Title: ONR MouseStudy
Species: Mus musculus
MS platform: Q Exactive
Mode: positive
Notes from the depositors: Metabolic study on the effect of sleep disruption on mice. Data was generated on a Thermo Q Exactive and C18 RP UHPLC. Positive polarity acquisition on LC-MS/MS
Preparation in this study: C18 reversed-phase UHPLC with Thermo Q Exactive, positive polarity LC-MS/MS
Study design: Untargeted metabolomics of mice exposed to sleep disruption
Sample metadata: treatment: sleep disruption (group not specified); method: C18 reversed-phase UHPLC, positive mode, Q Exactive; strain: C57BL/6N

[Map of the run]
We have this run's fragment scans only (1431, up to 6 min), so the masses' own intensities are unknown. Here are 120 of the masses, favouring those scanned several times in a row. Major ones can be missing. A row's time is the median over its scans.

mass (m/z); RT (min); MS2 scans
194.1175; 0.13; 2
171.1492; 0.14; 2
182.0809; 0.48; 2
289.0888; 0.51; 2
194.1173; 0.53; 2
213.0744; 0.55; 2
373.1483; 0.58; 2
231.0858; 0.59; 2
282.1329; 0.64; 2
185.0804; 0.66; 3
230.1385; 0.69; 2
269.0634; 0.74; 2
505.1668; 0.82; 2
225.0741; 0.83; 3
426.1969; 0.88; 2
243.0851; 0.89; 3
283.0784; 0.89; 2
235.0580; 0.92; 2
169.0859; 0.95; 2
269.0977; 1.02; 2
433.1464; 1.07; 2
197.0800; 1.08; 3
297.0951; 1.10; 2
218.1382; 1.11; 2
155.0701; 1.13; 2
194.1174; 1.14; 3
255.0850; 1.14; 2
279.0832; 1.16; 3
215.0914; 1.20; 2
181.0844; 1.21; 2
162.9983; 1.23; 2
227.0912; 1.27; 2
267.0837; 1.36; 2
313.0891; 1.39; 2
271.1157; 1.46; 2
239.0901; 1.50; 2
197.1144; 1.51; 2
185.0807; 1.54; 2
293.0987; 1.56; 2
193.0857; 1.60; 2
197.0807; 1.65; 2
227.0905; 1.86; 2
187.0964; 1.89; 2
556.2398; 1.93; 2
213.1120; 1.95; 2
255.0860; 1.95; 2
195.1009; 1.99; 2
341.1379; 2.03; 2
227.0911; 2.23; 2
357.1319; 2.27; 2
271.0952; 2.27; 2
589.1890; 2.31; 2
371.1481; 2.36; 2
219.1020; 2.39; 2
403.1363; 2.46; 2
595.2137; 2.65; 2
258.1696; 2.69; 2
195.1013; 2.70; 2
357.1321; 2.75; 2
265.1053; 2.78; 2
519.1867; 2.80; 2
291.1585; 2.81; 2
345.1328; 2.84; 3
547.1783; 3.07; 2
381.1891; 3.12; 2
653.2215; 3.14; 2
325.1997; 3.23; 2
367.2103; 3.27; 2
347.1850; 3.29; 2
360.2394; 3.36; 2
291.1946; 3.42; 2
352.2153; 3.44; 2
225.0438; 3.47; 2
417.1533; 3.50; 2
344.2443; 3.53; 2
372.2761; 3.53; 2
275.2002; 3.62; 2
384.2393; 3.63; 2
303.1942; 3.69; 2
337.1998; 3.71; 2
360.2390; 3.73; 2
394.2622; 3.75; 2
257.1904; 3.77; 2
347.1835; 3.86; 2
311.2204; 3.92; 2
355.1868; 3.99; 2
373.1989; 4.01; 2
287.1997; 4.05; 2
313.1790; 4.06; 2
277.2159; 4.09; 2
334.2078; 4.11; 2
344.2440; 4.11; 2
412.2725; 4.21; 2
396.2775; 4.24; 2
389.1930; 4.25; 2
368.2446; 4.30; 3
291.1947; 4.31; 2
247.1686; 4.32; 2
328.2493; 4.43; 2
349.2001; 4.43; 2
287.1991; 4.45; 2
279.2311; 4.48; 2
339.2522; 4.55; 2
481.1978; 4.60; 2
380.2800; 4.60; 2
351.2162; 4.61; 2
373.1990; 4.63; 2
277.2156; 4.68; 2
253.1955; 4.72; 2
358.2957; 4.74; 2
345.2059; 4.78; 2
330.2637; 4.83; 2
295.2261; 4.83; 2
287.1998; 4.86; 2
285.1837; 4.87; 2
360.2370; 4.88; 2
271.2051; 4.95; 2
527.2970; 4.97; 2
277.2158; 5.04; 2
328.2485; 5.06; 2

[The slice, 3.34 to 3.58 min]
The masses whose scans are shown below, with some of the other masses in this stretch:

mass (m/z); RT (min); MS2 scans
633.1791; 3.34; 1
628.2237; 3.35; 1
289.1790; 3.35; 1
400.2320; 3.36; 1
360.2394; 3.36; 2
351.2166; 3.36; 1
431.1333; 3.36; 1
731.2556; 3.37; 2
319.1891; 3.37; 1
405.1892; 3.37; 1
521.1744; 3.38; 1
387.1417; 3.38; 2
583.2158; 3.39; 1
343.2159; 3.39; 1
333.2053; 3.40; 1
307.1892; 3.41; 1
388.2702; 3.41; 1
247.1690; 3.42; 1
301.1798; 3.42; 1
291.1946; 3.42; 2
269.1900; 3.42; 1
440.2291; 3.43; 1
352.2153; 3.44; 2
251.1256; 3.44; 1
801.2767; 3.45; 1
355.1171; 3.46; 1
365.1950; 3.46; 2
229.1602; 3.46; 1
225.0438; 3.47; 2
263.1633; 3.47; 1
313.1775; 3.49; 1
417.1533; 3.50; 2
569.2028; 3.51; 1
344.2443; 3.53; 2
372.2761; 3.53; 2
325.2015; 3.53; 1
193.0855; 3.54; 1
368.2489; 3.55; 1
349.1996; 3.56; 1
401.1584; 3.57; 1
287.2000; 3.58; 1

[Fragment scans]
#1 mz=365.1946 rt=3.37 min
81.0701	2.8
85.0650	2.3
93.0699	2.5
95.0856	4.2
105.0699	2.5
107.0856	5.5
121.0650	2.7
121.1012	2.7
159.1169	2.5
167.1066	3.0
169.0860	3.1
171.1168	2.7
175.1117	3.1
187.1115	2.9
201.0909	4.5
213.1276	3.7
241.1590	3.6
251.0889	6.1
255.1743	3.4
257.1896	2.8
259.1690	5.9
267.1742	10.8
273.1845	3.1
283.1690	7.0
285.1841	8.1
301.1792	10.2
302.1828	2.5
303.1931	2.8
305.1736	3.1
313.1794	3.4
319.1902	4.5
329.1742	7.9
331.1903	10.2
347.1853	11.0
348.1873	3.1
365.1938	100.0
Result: Ion C20H29O6+, likely [M+H]+ of C20H28O6; structure open. This scan alone may not settle the call.
Assigned peaks: 81.0701 C6H9+; 85.0650 C5H9O+; 93.0699 C7H9+; 95.0856 C7H11+; 105.0699 C8H9+; 107.0856 C8H11+; 121.0650 C8H9O+; 121.1012 C9H13+; 159.1169 C12H15+; 167.1066 C10H15O2+; 169.0860 C9H13O3+; 171.1168 C13H15+; 175.1117 C12H15O+; 187.1115 C13H15O+; 201.0909 C13H13O2+; 213.1276 C15H17O+; 241.1590 C17H21O+; 255.1743 C18H23O+; 257.1896 C18H25O+; 259.1690 C17H23O2+; 267.1742 C19H23O+; 273.1845 C18H25O2+ (C2H4O4 lost); 283.1690 C19H23O2+; 285.1841 C19H25O2+ (CH4O4 lost); 301.1792 C19H25O3+ (CH2O2 + H2O lost); 305.1736 C18H25O4+ (C2H4O2 lost); 319.1902 C19H27O4+ (CH2O2 lost); 329.1742 C20H25O4+ (2 H2O lost); 347.1853 C20H27O5+ (H2O lost); 365.1938 C20H29O6+ precursor

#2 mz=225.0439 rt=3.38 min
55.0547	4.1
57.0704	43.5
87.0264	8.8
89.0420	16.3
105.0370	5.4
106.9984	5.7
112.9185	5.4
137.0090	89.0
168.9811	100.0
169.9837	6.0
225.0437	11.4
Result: Ion formula probably C8H17OS3+.
Chance of each structure for C8H16OS3 [M+H]+: 0.08 CC1(C)CS(=O)CC(C)(C)SS1 (in silico); 0.05 Foetisulfide A, CCC(C)SSCC=C[S+](C)[O-]; 0.04 CC1(C)CS(=O)C(C)(C)CSS1 (in silico); 0.03 CC1(C)CSSCC(C)(C)S1=O (in silico); 0.80 not listed
Assigned peaks: 55.0547 C4H7+; 57.0704 C4H9+; 87.0264 C4H7S+; 89.0420 C4H9S+; 105.0370 C4H9OS+; 106.9984 C3H7S2+; 137.0090 C4H9OS2+ (C4H8S lost); 168.9811 C4H9OS3+ (C4H8 lost); 225.0437 C8H17OS3+ precursor

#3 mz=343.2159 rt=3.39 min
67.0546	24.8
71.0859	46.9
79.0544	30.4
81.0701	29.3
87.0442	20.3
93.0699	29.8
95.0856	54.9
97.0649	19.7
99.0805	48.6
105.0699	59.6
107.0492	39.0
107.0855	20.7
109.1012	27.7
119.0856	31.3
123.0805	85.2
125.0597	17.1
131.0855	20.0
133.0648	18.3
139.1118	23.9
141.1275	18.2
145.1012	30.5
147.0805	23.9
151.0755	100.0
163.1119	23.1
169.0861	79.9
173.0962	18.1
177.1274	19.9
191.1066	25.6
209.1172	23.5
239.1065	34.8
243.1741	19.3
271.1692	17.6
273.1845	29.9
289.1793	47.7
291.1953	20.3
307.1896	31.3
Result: Small ions: 163.1119 C11H15O+, 145.1012 C11H13+, 141.1275 C9H17O+, 131.0855 C10H11+, 119.0856 C9H11+, 109.1012 C8H13+, 107.0855 C8H11+, 107.0492 C7H7O+, 105.0699 C8H9+, 97.0649 C6H9O+, 95.0856 C7H11+, 93.0699 C7H9+, 87.0442 C4H7O2+, 81.0701 C6H9+, 79.0544 C6H7+, 71.0859 C5H11+, 67.0546 C5H7+. No formula scored well. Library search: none.

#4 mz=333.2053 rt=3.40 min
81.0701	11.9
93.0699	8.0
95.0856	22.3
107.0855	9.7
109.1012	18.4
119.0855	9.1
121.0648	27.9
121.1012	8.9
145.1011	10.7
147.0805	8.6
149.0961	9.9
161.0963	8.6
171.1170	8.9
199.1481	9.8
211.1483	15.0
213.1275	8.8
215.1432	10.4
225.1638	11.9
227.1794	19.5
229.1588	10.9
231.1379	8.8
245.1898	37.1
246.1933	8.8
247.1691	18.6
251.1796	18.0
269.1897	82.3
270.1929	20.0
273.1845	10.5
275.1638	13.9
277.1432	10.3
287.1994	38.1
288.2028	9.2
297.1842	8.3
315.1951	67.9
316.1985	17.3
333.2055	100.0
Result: Ion formula C20H29O4+; adduct and structure open.
Assigned peaks: 81.0701 C6H9+; 93.0699 C7H9+; 95.0856 C7H11+; 107.0855 C8H11+; 109.1012 C8H13+; 119.0855 C9H11+; 121.0648 C8H9O+; 121.1012 C9H13+; 145.1011 C11H13+; 147.0805 C10H11O+; 149.0961 C10H13O+; 161.0963 C11H13O+; 171.1170 C13H15+; 199.1481 C15H19+; 211.1483 C16H19+; 213.1275 C15H17O+; 215.1432 C15H19O+; 225.1638 C17H21+; 227.1794 C17H23+; 229.1588 C16H21O+; 231.1379 C15H19O2+; 245.1898 C17H25O+ (C3H4O3 lost); 247.1691 C16H23O2+ (C4H6O2 lost); 251.1796 C19H23+; 269.1897 C19H25O+ (CH2O2 + H2O lost); 273.1845 C18H25O2+ (C2H4O2 lost); 275.1638 C17H23O3+ (C3H6O lost); 277.1432 C16H21O4+ (C4H8 lost); 287.1994 C19H27O2+ (CH2O2 lost); 297.1842 C20H25O2+ (2 H2O lost); 315.1951 C20H27O3+ (H2O lost); 333.2055 C20H29O4+ precursor

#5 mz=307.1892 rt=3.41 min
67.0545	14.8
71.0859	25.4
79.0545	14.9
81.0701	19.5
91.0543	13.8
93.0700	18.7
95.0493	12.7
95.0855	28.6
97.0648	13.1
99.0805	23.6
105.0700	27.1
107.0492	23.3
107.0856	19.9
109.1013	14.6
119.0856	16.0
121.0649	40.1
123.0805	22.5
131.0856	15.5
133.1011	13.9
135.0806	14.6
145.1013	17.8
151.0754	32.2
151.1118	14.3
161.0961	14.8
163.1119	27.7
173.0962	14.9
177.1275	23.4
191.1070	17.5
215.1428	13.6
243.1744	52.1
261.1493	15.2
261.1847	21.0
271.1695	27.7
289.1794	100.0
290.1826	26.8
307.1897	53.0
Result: Ion formula probably C18H27O4+.
Assigned peaks: 67.0545 C5H7+; 71.0859 C5H11+; 79.0545 C6H7+; 81.0701 C6H9+; 91.0543 C7H7+; 93.0700 C7H9+; 95.0493 C6H7O+; 95.0855 C7H11+; 97.0648 C6H9O+; 99.0805 C6H11O+; 105.0700 C8H9+; 107.0492 C7H7O+; 107.0856 C8H11+; 109.1013 C8H13+; 119.0856 C9H11+; 121.0649 C8H9O+; 123.0805 C8H11O+; 131.0856 C10H11+; 133.1011 C10H13+; 135.0806 C9H11O+; 145.1013 C11H13+; 151.0754 C9H11O2+; 151.1118 C10H15O+; 161.0961 C11H13O+; 163.1119 C11H15O+; 173.0962 C12H13O+; 177.1275 C12H17O+; 191.1070 C12H15O2+; 215.1428 C15H19O+ (C3H8O3 lost); 243.1744 C17H23O+ (CH2O2 + H2O lost); 261.1493 C16H21O3+ (C2H6O lost); 261.1847 C17H25O2+ (CH2O2 lost); 271.1695 C18H23O2+ (2 H2O lost); 289.1794 C18H25O3+ (H2O lost); 307.1897 C18H27O4+ precursor

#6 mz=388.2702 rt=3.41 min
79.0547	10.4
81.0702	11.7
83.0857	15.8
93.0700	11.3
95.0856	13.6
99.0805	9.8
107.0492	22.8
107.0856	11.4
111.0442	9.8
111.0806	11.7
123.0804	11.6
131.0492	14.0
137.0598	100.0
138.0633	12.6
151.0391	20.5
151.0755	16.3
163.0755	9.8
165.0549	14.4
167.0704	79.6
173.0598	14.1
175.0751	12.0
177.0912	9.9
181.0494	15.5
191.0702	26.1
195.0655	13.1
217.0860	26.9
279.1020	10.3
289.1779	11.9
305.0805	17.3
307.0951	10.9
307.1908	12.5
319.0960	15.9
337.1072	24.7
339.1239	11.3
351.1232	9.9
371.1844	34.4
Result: Ion formula probably C20H38NO6+. This ion alone may not settle the call.
Assigned peaks: 79.0547 C6H7+; 81.0702 C6H9+; 83.0857 C6H11+; 93.0700 C7H9+; 95.0856 C7H11+; 99.0805 C6H11O+; 107.0492 C7H7O+; 107.0856 C8H11+; 111.0442 C6H7O2+; 111.0806 C7H11O+; 123.0804 C8H11O+; 131.0492 C9H7O+; 137.0598 C8H9O2+; 151.0391 C8H7O3+; 151.0755 C9H11O2+; 163.0755 C10H11O2+; 165.0549 C9H9O3+; 167.0704 C9H11O3+; 173.0598 C11H9O2+; 175.0751 C11H11O2+; 177.0912 C11H13O2+; 181.0494 C9H9O4+; 191.0702 C11H11O3+; 195.0655 C10H11O4+; 307.1908 C18H27O4+

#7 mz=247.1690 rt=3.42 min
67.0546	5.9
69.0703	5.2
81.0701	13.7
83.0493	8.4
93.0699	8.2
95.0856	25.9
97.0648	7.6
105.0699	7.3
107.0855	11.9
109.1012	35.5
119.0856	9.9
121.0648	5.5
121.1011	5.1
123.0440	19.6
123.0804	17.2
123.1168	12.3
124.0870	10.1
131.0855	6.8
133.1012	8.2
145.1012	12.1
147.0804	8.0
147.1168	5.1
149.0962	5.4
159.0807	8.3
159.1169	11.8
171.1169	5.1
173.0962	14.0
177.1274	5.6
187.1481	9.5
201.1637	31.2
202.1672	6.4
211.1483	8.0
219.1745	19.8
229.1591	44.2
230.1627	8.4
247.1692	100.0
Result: Ion formula C16H23O2+; adduct and structure open.
Assigned peaks: 67.0546 C5H7+; 69.0703 C5H9+; 81.0701 C6H9+; 83.0493 C5H7O+; 93.0699 C7H9+; 95.0856 C7H11+; 97.0648 C6H9O+; 105.0699 C8H9+; 107.0855 C8H11+; 109.1012 C8H13+; 119.0856 C9H11+; 121.0648 C8H9O+; 121.1011 C9H13+; 123.0440 C7H7O2+; 123.0804 C8H11O+; 123.1168 C9H15+; 131.0855 C10H11+; 133.1012 C10H13+; 145.1012 C11H13+; 147.0804 C10H11O+; 147.1168 C11H15+; 149.0962 C10H13O+ (C6H10O lost); 159.0807 C11H11O+ (C5H12O lost); 159.1169 C12H15+ (C4H8O2 lost); 171.1169 C13H15+ (C3H8O2 lost); 173.0962 C12H13O+ (C4H10O lost); 177.1274 C12H17O+ (C4H6O lost); 187.1481 C14H19+ (C2H4O2 lost); 201.1637 C15H21+ (CH2O2 lost); 211.1483 C16H19+ (2 H2O lost); 219.1745 C15H23O+ (CO lost); 229.1591 C16H21O+ (H2O lost); 247.1692 C16H23O2+ precursor

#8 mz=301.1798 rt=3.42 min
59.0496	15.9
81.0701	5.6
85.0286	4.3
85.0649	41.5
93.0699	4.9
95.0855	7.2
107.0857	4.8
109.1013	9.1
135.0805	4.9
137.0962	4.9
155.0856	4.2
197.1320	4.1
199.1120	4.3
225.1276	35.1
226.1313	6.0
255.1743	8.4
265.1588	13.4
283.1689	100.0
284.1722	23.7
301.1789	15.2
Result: Ion formula C19H25O3+; adduct and structure open.
Assigned peaks: 59.0496 C3H7O+; 81.0701 C6H9+; 85.0286 C4H5O2+; 85.0649 C5H9O+; 93.0699 C7H9+; 95.0855 C7H11+; 107.0857 C8H11+; 109.1013 C8H13+; 135.0805 C9H11O+; 137.0962 C9H13O+; 155.0856 C12H11+; 197.1320 C15H17+; 199.1120 C14H15O+; 225.1276 C16H17O+ (C3H8O2 lost); 255.1743 C18H23O+ (CH2O2 lost); 265.1588 C19H21O+ (2 H2O lost); 283.1689 C19H23O2+ (H2O lost); 301.1789 C19H25O3+ precursor

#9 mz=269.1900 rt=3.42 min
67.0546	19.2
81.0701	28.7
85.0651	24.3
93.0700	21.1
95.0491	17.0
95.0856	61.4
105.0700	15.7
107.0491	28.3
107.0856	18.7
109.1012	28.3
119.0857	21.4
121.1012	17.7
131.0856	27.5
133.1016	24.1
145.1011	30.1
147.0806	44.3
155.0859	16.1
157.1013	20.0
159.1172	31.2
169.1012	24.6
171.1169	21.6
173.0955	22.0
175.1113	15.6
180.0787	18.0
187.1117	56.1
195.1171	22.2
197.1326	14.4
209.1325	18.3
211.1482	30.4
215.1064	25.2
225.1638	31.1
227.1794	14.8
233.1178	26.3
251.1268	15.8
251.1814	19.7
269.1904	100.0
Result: Ion formula C19H25O+; adduct and structure open.
Assigned peaks: 67.0546 C5H7+; 81.0701 C6H9+; 85.0651 C5H9O+; 93.0700 C7H9+; 95.0491 C6H7O+; 95.0856 C7H11+; 105.0700 C8H9+; 107.0491 C7H7O+; 107.0856 C8H11+; 109.1012 C8H13+; 119.0857 C9H11+; 121.1012 C9H13+; 131.0856 C10H11+; 133.1016 C10H13+; 145.1011 C11H13+; 147.0806 C10H11O+; 155.0859 C12H11+; 157.1013 C12H13+; 159.1172 C12H15+; 169.1012 C13H13+; 171.1169 C13H15+ (C6H10O lost); 173.0955 C12H13O+ (C7H12 lost); 175.1113 C12H15O+ (C7H10 lost); 187.1117 C13H15O+ (C6H10 lost); 195.1171 C15H15+ (C4H10O lost); 197.1326 C15H17+ (C4H8O lost); 209.1325 C16H17+ (C3H8O lost); 211.1482 C16H19+ (C3H6O lost); 225.1638 C17H21+ (C2H4O lost); 227.1794 C17H23+ (C2H2O lost); 269.1904 C19H25O+ precursor

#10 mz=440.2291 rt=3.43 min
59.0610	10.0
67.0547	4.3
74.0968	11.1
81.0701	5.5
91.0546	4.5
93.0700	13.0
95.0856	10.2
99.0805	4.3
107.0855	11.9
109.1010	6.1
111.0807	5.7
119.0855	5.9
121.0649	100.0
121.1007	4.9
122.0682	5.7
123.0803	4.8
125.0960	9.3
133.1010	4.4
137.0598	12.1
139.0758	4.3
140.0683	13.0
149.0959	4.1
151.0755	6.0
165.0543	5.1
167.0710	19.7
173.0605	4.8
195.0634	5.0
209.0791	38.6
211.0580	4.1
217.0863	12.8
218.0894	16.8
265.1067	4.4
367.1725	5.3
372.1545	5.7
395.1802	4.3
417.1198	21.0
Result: Small ions: 167.0710 C9H11O3+, 121.0649 C8H9O+, 119.0855 C9H11+, 111.0807 C7H11O+, 109.1010 C8H13+, 107.0855 C8H11+, 95.0856 C7H11+, 93.0700 C7H9+, 81.0701 C6H9+, 74.0968 C4H12N+, 59.0610 C2H7N2+. Formula candidates: C23H30N5O4+ 0.21. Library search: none.

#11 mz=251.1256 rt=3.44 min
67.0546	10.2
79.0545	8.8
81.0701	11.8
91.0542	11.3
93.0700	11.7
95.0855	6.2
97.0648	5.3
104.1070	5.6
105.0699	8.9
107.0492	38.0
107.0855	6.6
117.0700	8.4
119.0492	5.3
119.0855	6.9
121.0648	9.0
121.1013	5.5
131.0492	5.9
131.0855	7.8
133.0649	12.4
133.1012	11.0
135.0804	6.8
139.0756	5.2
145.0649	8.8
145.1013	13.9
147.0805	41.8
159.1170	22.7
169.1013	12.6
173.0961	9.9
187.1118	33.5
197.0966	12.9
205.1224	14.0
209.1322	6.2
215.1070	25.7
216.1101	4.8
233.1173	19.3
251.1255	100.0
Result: Ion formula C12H20NaO4+; adduct and structure open. This ion alone may not settle the call.
Assigned peaks: 67.0546 C5H7+; 79.0545 C6H7+; 81.0701 C6H9+; 91.0542 C7H7+; 93.0700 C7H9+; 95.0855 C7H11+; 97.0648 C6H9O+; 105.0699 C8H9+; 107.0492 C7H7O+; 107.0855 C8H11+; 117.0700 C9H9+; 119.0492 C8H7O+; 119.0855 C9H11+; 121.0648 C8H9O+; 121.1013 C9H13+; 131.0492 C9H7O+; 131.0855 C10H11+; 133.0649 C9H9O+; 133.1012 C10H13+; 135.0804 C9H11O+; 139.0756 C8H11O2+; 145.0649 C10H9O+; 145.1013 C11H13+; 147.0805 C10H11O+; 159.1170 C12H15+; 173.0961 C12H13O+; 251.1255 C12H20NaO4+ precursor

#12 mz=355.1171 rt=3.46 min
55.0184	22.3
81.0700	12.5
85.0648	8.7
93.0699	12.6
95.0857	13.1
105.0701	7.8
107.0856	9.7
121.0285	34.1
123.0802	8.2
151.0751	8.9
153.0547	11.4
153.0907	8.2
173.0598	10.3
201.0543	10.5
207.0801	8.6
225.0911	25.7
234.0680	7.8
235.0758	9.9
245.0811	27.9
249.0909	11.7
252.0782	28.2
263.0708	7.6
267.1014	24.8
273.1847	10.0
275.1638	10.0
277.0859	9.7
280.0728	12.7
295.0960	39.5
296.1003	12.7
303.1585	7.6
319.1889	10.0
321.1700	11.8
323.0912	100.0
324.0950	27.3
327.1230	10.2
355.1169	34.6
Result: Ion C20H19O6+, likely [M+H]+ of C20H18O6; structure open.
Assigned peaks: 55.0184 C3H3O+; 81.0700 C6H9+; 85.0648 C5H9O+; 93.0699 C7H9+; 95.0857 C7H11+; 105.0701 C8H9+; 107.0856 C8H11+; 121.0285 C7H5O2+; 123.0802 C8H11O+; 151.0751 C9H11O2+; 153.0547 C8H9O3+; 153.0907 C9H13O2+; 173.0598 C11H9O2+; 201.0543 C12H9O3+; 207.0801 C15H11O+; 225.0911 C15H13O2+; 235.0758 C16H11O2+; 245.0811 C14H13O4+; 249.0909 C17H13O2+; 252.0782 C16H12O3+•; 263.0708 C17H11O3+ (C3H8O3 lost); 267.1014 C17H15O3+ (C3H4O3 lost); 277.0859 C18H13O3+ (C2H6O3 lost); 280.0728 C17H12O4+•; 295.0960 C18H15O4+ (C2H4O2 lost); 323.0912 C19H15O5+ (CH4O lost); 327.1230 C19H19O5+ (CO lost); 355.1169 C20H19O6+ precursor

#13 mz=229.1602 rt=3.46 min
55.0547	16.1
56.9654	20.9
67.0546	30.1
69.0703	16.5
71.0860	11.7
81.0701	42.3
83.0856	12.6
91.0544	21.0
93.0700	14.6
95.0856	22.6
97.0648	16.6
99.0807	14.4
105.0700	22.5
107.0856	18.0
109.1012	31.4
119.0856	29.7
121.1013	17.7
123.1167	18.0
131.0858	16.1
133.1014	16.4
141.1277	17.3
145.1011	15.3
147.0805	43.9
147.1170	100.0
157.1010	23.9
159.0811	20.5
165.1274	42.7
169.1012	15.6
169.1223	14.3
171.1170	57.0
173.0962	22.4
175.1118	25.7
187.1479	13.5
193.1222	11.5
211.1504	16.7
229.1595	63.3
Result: Precursor loses H2O to 211.1504. Small ions: 171.1170 C13H15+, 169.1012 C13H13+, 157.1010 C12H13+, 147.1170 C11H15+, 145.1011 C11H13+, 133.1014 C10H13+, 131.0858 C10H11+, 123.1167 C9H15+, 121.1013 C9H13+, 119.0856 C9H11+, 109.1012 C8H13+, 107.0856 C8H11+, 105.0700 C8H9+, 99.0807 C6H11O+, 97.0648 C6H9O+, 95.0856 C7H11+, 93.0700 C7H9+, 91.0544 C7H7+, 83.0856 C6H11+, 81.0701 C6H9+, 71.0860 C5H11+, 69.0703 C5H9+, 67.0546 C5H7+, 55.0547 C4H7+. No formula scored well. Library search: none.

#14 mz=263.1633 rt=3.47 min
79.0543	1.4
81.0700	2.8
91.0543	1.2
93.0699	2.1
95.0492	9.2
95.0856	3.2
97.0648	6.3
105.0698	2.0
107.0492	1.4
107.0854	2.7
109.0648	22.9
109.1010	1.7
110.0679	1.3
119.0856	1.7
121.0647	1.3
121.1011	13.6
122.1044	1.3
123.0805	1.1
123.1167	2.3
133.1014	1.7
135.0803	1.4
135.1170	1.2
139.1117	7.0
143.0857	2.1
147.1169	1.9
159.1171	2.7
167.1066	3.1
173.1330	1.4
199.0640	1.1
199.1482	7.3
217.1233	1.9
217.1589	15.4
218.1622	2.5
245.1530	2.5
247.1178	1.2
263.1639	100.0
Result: Ion formula C16H23O3+; adduct and structure open.
Assigned peaks: 79.0543 C6H7+; 81.0700 C6H9+; 91.0543 C7H7+; 93.0699 C7H9+; 95.0492 C6H7O+; 95.0856 C7H11+; 97.0648 C6H9O+; 105.0698 C8H9+; 107.0492 C7H7O+; 107.0854 C8H11+; 109.0648 C7H9O+; 109.1010 C8H13+; 119.0856 C9H11+; 121.0647 C8H9O+; 121.1011 C9H13+; 123.0805 C8H11O+; 123.1167 C9H15+; 133.1014 C10H13+; 135.0803 C9H11O+; 135.1170 C10H15+; 139.1117 C9H15O+; 143.0857 C11H11+; 147.1169 C11H15+; 159.1171 C12H15+; 167.1066 C10H15O2+ (C6H8O lost); 173.1330 C13H17+ (C3H6O3 lost); 199.1482 C15H19+ (CH2O2 + H2O lost); 217.1233 C14H17O2+ (C2H6O lost); 217.1589 C15H21O+ (CH2O2 lost); 245.1530 C16H21O2+ (H2O lost); 263.1639 C16H23O3+ precursor

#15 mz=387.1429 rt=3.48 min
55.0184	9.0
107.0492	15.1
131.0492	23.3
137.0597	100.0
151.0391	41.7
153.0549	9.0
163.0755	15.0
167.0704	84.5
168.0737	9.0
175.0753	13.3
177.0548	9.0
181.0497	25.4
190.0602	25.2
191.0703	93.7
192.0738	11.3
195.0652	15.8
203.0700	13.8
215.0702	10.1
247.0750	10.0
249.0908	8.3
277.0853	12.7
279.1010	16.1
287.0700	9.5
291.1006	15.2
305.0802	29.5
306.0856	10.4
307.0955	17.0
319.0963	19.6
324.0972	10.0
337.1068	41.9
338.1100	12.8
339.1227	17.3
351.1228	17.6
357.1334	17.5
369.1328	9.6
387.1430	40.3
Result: Ion formula C21H23O7+; adduct and structure open.
Assigned peaks: 55.0184 C3H3O+; 107.0492 C7H7O+; 131.0492 C9H7O+; 137.0597 C8H9O2+; 151.0391 C8H7O3+; 153.0549 C8H9O3+; 163.0755 C10H11O2+; 167.0704 C9H11O3+; 175.0753 C11H11O2+; 177.0548 C10H9O3+; 181.0497 C9H9O4+; 191.0703 C11H11O3+; 195.0652 C10H11O4+; 203.0700 C12H11O3+; 215.0702 C13H11O3+; 249.0908 C17H13O2+; 277.0853 C18H13O3+; 279.1010 C18H15O3+; 287.0700 C19H11O3+; 291.1006 C19H15O3+; 305.0802 C19H13O4+; 307.0955 C19H15O4+; 319.0963 C20H15O4+; 337.1068 C20H17O5+; 339.1227 C20H19O5+ (CH4O2 lost); 351.1228 C21H19O5+ (2 H2O lost); 357.1334 C20H21O6+ (CH2O lost); 369.1328 C21H21O6+ (H2O lost); 387.1430 C21H23O7+ precursor

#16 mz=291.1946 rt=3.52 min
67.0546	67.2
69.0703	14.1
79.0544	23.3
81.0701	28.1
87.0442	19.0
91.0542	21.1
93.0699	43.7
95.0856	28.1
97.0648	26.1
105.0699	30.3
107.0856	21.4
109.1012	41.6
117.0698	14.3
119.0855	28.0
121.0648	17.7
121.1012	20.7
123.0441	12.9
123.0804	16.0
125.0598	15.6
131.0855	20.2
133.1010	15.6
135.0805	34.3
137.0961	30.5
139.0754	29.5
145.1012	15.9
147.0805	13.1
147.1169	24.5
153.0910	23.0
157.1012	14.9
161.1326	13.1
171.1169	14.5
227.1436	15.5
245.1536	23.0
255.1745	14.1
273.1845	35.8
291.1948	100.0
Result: Ion formula C18H27O3+; adduct and structure open.
Assigned peaks: 67.0546 C5H7+; 69.0703 C5H9+; 79.0544 C6H7+; 81.0701 C6H9+; 87.0442 C4H7O2+; 91.0542 C7H7+; 93.0699 C7H9+; 95.0856 C7H11+; 97.0648 C6H9O+; 105.0699 C8H9+; 107.0856 C8H11+; 109.1012 C8H13+; 117.0698 C9H9+; 119.0855 C9H11+; 121.0648 C8H9O+; 121.1012 C9H13+; 123.0441 C7H7O2+; 123.0804 C8H11O+; 125.0598 C7H9O2+; 131.0855 C10H11+; 133.1010 C10H13+; 135.0805 C9H11O+; 137.0961 C9H13O+; 139.0754 C8H11O2+; 145.1012 C11H13+; 147.0805 C10H11O+; 147.1169 C11H15+; 153.0910 C9H13O2+; 157.1012 C12H13+; 161.1326 C12H17+; 171.1169 C13H15+; 227.1436 C16H19O+; 245.1536 C16H21O2+ (C2H6O lost); 255.1745 C18H23O+ (2 H2O lost); 273.1845 C18H25O2+ (H2O lost); 291.1948 C18H27O3+ precursor

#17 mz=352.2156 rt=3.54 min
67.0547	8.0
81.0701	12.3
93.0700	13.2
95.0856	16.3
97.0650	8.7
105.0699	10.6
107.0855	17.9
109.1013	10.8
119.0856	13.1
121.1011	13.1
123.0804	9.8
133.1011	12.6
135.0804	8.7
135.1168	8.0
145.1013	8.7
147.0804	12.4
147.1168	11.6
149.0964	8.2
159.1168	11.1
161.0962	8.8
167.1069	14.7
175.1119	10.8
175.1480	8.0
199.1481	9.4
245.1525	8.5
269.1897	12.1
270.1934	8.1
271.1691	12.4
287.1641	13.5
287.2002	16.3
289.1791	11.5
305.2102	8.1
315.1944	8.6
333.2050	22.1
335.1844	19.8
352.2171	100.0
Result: Ion formula probably C16H34NO5S+. This ion alone may not settle the call.
Assigned peaks: 67.0547 C5H7+; 81.0701 C6H9+; 93.0700 C7H9+; 95.0856 C7H11+; 97.0650 C6H9O+; 105.0699 C8H9+; 107.0855 C8H11+; 109.1013 C8H13+; 119.0856 C9H11+; 121.1011 C9H13+; 123.0804 C8H11O+; 133.1011 C10H13+; 135.0804 C9H11O+; 135.1168 C10H15+; 145.1013 C11H13+; 147.0804 C10H11O+; 147.1168 C11H15+; 149.0964 C10H13O+; 159.1168 C12H15+; 161.0962 C11H13O+; 167.1069 C10H15O2+; 175.1119 C12H15O+; 175.1480 C13H19+; 199.1481 C15H19+; 352.2171 C16H34NO5S+ precursor

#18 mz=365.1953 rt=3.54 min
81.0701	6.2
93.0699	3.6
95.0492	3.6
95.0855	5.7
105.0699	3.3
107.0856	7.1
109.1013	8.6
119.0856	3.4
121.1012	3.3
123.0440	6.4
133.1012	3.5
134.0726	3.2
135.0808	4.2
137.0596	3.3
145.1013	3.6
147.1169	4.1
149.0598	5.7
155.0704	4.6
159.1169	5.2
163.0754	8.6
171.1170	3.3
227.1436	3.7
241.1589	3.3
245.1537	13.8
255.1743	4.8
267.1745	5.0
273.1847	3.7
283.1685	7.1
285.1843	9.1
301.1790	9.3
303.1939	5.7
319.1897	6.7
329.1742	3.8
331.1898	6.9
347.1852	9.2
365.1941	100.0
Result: Ion C20H29O6+, likely [M+H]+ of C20H28O6; structure open.
Assigned peaks: 81.0701 C6H9+; 93.0699 C7H9+; 95.0492 C6H7O+; 95.0855 C7H11+; 105.0699 C8H9+; 107.0856 C8H11+; 109.1013 C8H13+; 119.0856 C9H11+; 121.1012 C9H13+; 123.0440 C7H7O2+; 133.1012 C10H13+; 134.0726 C9H10O+•; 135.0808 C9H11O+; 137.0596 C8H9O2+; 145.1013 C11H13+; 147.1169 C11H15+; 149.0598 C9H9O2+; 155.0704 C8H11O3+; 159.1169 C12H15+; 163.0754 C10H11O2+; 171.1170 C13H15+; 227.1436 C16H19O+; 241.1589 C17H21O+; 245.1537 C16H21O2+; 255.1743 C18H23O+; 267.1745 C19H23O+; 273.1847 C18H25O2+ (C2H4O4 lost); 283.1685 C19H23O2+; 285.1843 C19H25O2+ (CH4O4 lost); 301.1790 C19H25O3+ (CH2O2 + H2O lost); 303.1939 C19H27O3+ (CH2O3 lost); 319.1897 C19H27O4+ (CH2O2 lost); 329.1742 C20H25O4+ (2 H2O lost); 347.1852 C20H27O5+ (H2O lost); 365.1941 C20H29O6+ precursor

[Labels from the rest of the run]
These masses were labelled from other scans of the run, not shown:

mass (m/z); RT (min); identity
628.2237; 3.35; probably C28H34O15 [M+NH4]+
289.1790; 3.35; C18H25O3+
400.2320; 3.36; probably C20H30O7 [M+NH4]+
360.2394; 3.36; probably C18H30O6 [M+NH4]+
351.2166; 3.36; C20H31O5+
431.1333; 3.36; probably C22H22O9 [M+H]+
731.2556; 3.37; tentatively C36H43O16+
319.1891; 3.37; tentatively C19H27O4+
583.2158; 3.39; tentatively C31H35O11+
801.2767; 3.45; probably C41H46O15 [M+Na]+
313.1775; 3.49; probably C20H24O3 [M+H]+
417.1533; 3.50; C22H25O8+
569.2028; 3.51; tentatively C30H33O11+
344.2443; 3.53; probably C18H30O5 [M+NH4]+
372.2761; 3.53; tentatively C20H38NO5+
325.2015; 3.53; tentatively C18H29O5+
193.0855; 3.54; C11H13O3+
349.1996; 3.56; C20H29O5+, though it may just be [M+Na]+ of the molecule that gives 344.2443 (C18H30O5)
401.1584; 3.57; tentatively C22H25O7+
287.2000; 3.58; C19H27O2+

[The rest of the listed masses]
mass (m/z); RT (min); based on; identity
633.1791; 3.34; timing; probably [M+Na]+ of the molecule that gives 628.2237 (C28H34O15)
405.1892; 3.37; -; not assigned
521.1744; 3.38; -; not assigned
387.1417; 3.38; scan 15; C21H23O7+
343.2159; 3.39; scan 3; not assigned
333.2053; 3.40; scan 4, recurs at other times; C20H29O4+ (perhaps background, or a peak's tail)
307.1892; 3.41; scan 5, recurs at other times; tentatively C18H27O4+ (perhaps background, or a peak's tail)
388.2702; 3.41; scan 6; tentatively C20H38NO6+
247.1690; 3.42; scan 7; C16H23O2+
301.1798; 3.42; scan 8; C19H25O3+
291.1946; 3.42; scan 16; C18H27O3+
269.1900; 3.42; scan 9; C19H25O+
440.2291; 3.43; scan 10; not assigned
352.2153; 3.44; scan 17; tentatively C16H34NO5S+
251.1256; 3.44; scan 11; probably C12H20NaO4+
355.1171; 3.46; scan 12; probably C20H18O6 [M+H]+
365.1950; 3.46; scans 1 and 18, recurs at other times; probably C20H28O6 [M+H]+ (perhaps background, or a peak's tail)
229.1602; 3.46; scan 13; not assigned
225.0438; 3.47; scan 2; tentatively C8H17OS3+
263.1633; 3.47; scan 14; C16H23O3+
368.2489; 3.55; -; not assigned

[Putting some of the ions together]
- At 3.35 min, 2 masses probably come from one molecule, C28H34O15: 628.2237 [M+NH4]+ and 633.1791 [M+Na]+.